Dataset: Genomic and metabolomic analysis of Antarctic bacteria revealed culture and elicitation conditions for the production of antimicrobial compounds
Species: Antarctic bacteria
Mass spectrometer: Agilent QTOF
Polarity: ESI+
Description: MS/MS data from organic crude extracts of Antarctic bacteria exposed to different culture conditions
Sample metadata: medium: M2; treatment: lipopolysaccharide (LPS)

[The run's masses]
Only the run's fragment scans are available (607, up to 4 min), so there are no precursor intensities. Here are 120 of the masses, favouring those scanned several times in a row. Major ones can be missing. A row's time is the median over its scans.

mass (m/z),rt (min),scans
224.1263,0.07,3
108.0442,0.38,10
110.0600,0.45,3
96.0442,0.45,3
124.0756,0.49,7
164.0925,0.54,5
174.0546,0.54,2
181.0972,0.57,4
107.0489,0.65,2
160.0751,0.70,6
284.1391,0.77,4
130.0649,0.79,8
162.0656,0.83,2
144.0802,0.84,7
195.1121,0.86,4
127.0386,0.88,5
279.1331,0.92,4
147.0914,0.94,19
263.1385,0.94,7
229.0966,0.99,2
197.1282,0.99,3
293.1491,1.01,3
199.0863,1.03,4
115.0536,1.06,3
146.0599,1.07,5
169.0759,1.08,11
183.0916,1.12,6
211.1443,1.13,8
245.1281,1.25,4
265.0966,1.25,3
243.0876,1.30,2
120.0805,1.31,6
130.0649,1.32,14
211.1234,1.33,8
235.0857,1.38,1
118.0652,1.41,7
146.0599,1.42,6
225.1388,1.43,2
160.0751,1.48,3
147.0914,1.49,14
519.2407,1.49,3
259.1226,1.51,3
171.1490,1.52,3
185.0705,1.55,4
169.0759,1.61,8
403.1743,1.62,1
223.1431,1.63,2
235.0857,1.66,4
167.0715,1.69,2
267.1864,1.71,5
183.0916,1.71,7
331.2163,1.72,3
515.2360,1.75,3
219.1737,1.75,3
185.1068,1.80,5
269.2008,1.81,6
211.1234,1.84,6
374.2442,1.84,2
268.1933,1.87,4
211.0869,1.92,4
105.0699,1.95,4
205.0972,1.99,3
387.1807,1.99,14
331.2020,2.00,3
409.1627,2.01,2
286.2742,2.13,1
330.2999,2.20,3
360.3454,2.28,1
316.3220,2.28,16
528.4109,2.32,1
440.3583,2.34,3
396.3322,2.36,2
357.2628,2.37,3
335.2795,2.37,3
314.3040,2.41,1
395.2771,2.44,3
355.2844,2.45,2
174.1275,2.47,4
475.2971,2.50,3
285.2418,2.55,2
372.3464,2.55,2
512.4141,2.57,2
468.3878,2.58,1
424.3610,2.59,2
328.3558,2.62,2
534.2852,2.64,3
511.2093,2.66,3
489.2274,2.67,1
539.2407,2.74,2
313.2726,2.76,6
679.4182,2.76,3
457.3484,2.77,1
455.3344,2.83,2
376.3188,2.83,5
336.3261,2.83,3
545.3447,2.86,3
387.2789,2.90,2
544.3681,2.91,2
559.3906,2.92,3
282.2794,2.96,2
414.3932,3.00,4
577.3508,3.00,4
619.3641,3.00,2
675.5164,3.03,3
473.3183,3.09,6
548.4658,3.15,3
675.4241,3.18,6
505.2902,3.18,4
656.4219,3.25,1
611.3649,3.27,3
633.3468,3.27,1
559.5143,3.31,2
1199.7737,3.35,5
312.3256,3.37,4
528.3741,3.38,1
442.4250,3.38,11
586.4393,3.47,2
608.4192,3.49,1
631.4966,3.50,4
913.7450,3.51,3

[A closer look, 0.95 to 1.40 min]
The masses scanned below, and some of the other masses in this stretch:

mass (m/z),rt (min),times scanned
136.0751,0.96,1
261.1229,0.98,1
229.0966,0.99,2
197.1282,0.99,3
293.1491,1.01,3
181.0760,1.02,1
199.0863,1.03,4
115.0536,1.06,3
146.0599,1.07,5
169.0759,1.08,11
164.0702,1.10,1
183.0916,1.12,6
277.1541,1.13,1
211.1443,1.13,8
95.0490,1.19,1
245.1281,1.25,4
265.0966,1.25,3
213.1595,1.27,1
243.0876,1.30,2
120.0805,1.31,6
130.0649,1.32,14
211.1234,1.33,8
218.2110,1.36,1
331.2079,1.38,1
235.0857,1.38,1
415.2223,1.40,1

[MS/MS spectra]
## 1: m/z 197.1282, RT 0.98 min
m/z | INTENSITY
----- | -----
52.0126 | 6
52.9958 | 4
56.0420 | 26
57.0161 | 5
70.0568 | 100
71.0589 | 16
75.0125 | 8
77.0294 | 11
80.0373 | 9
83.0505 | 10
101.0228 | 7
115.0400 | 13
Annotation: Best ion formula, uncertain: C10H17N2O2+. A better scan would help confirm this. Some main peaks are unassigned, so the spectrum may be mixed.

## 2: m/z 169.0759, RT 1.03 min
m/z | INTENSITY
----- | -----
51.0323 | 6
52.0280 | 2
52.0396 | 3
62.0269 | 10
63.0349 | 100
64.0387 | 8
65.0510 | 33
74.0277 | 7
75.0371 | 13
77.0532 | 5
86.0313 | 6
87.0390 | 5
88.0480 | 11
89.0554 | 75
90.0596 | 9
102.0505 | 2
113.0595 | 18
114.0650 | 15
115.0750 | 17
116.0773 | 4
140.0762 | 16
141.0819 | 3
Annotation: The ion is C11H9N2+. A better scan would help confirm this. Some main peaks are unassigned, so the spectrum may be mixed.

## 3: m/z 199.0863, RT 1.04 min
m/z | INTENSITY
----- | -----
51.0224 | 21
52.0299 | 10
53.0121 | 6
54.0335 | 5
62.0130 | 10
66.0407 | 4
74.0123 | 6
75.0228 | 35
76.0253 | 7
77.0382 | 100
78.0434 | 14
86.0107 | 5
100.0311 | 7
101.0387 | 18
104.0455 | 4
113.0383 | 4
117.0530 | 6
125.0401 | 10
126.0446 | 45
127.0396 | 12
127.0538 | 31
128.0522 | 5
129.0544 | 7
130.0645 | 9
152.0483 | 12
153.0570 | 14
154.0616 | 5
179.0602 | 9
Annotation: Likely formula C12H10N2O ([M+H]+, ion C12H11N2O+).
Peak formulas, by exact mass: 152.0483 C11H6N+ | 130.0645 C9H8N+ | 127.0538 C10H7+ | 101.0387 C8H5+ | 77.0382 C6H5+ | 54.0335 C3H4N+ | 53.0121 C2HN2+ | 51.0224 C4H3+

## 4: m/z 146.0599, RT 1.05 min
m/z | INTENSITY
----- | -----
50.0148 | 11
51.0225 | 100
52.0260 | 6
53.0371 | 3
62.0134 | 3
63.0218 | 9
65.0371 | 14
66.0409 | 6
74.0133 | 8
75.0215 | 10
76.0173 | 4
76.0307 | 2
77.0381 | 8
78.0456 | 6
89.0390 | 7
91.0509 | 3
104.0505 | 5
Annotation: The ion is C9H8NO+.
Peak formulas, by exact mass: 104.0505 C7H6N+ | 89.0390 C7H5+ | 77.0381 C6H5+ | 65.0371 C5H5+ | 63.0218 C5H3+ | 51.0225 C4H3+

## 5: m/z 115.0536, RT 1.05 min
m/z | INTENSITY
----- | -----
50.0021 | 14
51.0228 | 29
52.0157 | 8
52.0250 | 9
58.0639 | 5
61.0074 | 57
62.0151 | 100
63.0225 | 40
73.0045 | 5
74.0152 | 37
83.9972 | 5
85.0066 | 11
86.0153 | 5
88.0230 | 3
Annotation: Best ion formula, uncertain: C9H7+. Possibly formed in the source.
Peak formulas, by exact mass: 63.0225 C5H3+ | 51.0228 C4H3+

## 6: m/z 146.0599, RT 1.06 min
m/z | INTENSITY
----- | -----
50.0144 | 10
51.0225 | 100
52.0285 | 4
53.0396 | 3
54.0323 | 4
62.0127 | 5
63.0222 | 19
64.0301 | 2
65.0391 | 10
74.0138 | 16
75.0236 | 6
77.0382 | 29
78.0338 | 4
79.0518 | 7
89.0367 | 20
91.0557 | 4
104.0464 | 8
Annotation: The ion is C9H8NO+.
Peak formulas, by exact mass: 89.0367 C7H5+ | 77.0382 C6H5+ | 65.0391 C5H5+ | 63.0222 C5H3+ | 54.0323 C3H4N+ | 51.0225 C4H3+

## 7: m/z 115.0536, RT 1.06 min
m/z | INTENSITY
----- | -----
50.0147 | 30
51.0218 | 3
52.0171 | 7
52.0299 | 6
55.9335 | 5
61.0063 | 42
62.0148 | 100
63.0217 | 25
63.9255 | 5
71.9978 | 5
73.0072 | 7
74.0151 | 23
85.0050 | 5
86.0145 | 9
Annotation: Best ion formula, uncertain: C9H7+. Possibly formed in the source.
Peak formulas, by exact mass: 63.0217 C5H3+

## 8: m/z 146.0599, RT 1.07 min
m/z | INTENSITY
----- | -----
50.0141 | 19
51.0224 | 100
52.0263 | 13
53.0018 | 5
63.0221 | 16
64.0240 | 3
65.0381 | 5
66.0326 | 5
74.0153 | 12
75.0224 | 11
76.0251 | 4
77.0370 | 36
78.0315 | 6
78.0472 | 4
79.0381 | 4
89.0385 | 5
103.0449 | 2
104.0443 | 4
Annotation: The ion is C9H8NO+.
Peak formulas, by exact mass: 89.0385 C7H5+ | 77.0370 C6H5+ | 66.0326 C4H4N+ | 65.0381 C5H5+ | 63.0221 C5H3+ | 53.0018 C3HO+ | 51.0224 C4H3+

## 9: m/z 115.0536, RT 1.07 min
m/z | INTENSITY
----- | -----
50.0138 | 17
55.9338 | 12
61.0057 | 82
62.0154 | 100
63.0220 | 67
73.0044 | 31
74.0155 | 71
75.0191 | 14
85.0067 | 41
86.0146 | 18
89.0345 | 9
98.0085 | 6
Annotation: The ion is C9H7+. Possibly formed in the source.
Peak formulas, by exact mass: 63.0220 C5H3+

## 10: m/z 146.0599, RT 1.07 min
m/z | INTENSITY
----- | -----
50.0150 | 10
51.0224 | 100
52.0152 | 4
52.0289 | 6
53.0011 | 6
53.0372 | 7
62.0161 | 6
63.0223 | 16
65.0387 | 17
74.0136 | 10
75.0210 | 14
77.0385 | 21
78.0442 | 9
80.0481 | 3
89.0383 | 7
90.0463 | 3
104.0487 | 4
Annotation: The ion is C9H8NO+.
Peak formulas, by exact mass: 89.0383 C7H5+ | 77.0385 C6H5+ | 65.0387 C5H5+ | 63.0223 C5H3+ | 53.0372 C4H5+ | 53.0011 C3HO+ | 51.0224 C4H3+

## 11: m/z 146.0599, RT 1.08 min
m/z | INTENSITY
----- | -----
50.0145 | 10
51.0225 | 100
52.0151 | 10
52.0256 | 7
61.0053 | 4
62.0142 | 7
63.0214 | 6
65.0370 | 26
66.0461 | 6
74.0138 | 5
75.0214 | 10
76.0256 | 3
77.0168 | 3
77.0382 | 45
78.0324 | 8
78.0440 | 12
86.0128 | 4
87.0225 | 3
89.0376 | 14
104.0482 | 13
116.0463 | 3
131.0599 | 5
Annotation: The ion is C9H8NO+.
Peak formulas, by exact mass: 104.0482 C7H6N+ | 89.0376 C7H5+ | 78.0324 C5H4N+ | 77.0382 C6H5+ | 65.0370 C5H5+ | 63.0214 C5H3+ | 51.0225 C4H3+

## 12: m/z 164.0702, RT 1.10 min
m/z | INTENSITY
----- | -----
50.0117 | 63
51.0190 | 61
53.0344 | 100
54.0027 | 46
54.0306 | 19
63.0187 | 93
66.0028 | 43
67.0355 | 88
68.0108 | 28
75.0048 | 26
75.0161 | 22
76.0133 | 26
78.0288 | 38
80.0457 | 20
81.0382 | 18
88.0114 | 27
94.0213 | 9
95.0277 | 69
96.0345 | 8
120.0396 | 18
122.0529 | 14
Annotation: Best ion formula, uncertain: C9H10NO2+. A better scan would help confirm this. Some main peaks are unassigned, so the spectrum may be mixed.

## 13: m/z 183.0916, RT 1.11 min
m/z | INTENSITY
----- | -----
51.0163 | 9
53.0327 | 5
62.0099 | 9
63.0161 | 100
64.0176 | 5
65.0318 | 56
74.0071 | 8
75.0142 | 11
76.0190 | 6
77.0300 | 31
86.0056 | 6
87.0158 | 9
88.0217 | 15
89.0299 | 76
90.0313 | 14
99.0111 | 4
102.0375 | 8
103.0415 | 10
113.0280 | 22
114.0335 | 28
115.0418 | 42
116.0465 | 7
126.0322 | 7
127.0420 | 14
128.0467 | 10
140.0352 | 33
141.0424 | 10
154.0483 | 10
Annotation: Best ion formula, uncertain: C12H11N2+. A better scan would help confirm this. Some main peaks are unassigned, so the spectrum may be mixed.

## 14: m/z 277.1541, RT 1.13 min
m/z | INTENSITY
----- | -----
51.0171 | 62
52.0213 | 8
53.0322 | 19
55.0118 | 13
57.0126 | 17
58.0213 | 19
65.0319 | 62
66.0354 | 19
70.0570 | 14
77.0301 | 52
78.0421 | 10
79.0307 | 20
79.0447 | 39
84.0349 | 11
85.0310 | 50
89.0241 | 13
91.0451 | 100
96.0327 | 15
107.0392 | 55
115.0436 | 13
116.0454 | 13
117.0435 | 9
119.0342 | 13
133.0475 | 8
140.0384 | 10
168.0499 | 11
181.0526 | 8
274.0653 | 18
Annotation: The ion is C15H21N2O3+. A better scan would help confirm this. Some main peaks are unassigned, so the spectrum may be mixed.

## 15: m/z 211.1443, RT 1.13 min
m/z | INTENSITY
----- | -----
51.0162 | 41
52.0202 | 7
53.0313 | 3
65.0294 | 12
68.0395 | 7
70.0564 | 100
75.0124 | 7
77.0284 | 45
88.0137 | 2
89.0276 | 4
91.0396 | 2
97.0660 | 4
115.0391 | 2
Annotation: Best ion formula, uncertain: C11H19N2O2+. A better scan would help confirm this. Some main peaks are unassigned, so the spectrum may be mixed.

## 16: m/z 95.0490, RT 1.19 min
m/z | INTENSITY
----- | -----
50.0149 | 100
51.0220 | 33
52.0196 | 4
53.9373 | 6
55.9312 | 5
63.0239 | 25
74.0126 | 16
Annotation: Likely formula C6H6O ([M+H]+, ion C6H7O+).
Peak formulas, by exact mass: 63.0239 C5H3+ | 51.0220 C4H3+
Structure candidates, most likely first: Phenol, Oc1ccccc1 as [M+H]+, p=0.42 | 3-methylpyrylium, Cc1ccc[o+]c1 as [M]+, p=0.03 | other, p=0.55

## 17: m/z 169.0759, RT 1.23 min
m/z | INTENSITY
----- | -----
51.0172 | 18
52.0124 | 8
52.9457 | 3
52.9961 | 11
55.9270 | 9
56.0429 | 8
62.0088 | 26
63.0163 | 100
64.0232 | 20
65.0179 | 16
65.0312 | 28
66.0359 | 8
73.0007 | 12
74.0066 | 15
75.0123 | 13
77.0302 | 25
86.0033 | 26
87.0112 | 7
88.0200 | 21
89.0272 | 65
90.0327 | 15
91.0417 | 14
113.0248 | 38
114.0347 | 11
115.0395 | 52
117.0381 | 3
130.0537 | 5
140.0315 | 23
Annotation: The ion is C11H9N2+. A better scan would help confirm this. Some main peaks are unassigned, so the spectrum may be mixed.

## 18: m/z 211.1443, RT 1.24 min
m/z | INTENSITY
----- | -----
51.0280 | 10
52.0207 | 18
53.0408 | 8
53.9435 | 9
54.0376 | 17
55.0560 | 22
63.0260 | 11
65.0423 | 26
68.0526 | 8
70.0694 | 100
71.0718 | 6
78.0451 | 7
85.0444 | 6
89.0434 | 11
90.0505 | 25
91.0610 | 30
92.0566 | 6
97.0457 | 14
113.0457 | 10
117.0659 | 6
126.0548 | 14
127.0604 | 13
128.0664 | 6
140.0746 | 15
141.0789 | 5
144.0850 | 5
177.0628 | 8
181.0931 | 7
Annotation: Best ion formula, uncertain: C11H19N2O2+. Some main peaks are unassigned, so the spectrum may be mixed.

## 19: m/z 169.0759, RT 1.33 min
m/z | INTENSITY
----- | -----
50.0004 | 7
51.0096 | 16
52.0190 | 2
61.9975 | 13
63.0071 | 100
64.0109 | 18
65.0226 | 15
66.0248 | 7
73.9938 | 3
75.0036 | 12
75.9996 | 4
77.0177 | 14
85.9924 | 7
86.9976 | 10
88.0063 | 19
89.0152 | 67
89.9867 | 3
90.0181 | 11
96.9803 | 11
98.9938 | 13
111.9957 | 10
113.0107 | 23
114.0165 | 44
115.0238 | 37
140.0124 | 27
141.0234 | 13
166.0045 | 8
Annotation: The ion is C11H9N2+. A better scan would help confirm this. Some main peaks are unassigned, so the spectrum may be mixed.

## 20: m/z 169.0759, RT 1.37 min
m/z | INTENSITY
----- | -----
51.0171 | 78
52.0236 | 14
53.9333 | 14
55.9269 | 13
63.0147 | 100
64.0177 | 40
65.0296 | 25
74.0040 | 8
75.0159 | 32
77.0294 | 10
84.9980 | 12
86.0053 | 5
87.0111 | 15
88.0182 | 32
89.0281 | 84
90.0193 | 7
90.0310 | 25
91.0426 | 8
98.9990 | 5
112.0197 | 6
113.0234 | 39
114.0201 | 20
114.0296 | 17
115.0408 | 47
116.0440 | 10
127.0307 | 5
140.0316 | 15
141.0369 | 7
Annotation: Best ion formula, uncertain: C11H9N2+. The call may need more than this one scan. Some main peaks are unassigned, so the spectrum may be mixed.

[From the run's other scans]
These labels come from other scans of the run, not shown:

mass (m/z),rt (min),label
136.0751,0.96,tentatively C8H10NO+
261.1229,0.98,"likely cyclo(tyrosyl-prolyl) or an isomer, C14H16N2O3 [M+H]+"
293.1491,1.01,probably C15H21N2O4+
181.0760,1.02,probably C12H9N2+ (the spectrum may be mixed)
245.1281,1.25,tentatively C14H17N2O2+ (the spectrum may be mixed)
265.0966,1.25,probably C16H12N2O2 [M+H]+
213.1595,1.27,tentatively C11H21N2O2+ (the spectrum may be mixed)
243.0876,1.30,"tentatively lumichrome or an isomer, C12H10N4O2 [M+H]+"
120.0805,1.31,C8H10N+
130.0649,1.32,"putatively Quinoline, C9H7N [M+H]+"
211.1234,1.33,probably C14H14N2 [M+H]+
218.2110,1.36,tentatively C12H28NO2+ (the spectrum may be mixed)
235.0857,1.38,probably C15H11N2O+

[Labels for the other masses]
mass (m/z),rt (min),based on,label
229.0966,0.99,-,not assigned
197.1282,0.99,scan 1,tentatively C10H17N2O2+ (the spectrum may be mixed)
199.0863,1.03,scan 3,probably C12H10N2O [M+H]+
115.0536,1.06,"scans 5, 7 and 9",tentatively C9H7+
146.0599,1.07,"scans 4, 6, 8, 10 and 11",C9H8NO+
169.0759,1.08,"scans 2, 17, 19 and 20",probably C11H9N2+ (the spectrum may be mixed)
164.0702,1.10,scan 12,tentatively C9H10NO2+ (the spectrum may be mixed)
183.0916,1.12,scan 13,tentatively C12H11N2+ (the spectrum may be mixed)
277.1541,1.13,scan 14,probably C15H21N2O3+ (the spectrum may be mixed)
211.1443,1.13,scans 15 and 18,tentatively C11H19N2O2+ (the spectrum may be mixed)
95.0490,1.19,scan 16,probably C6H6O [M+H]+
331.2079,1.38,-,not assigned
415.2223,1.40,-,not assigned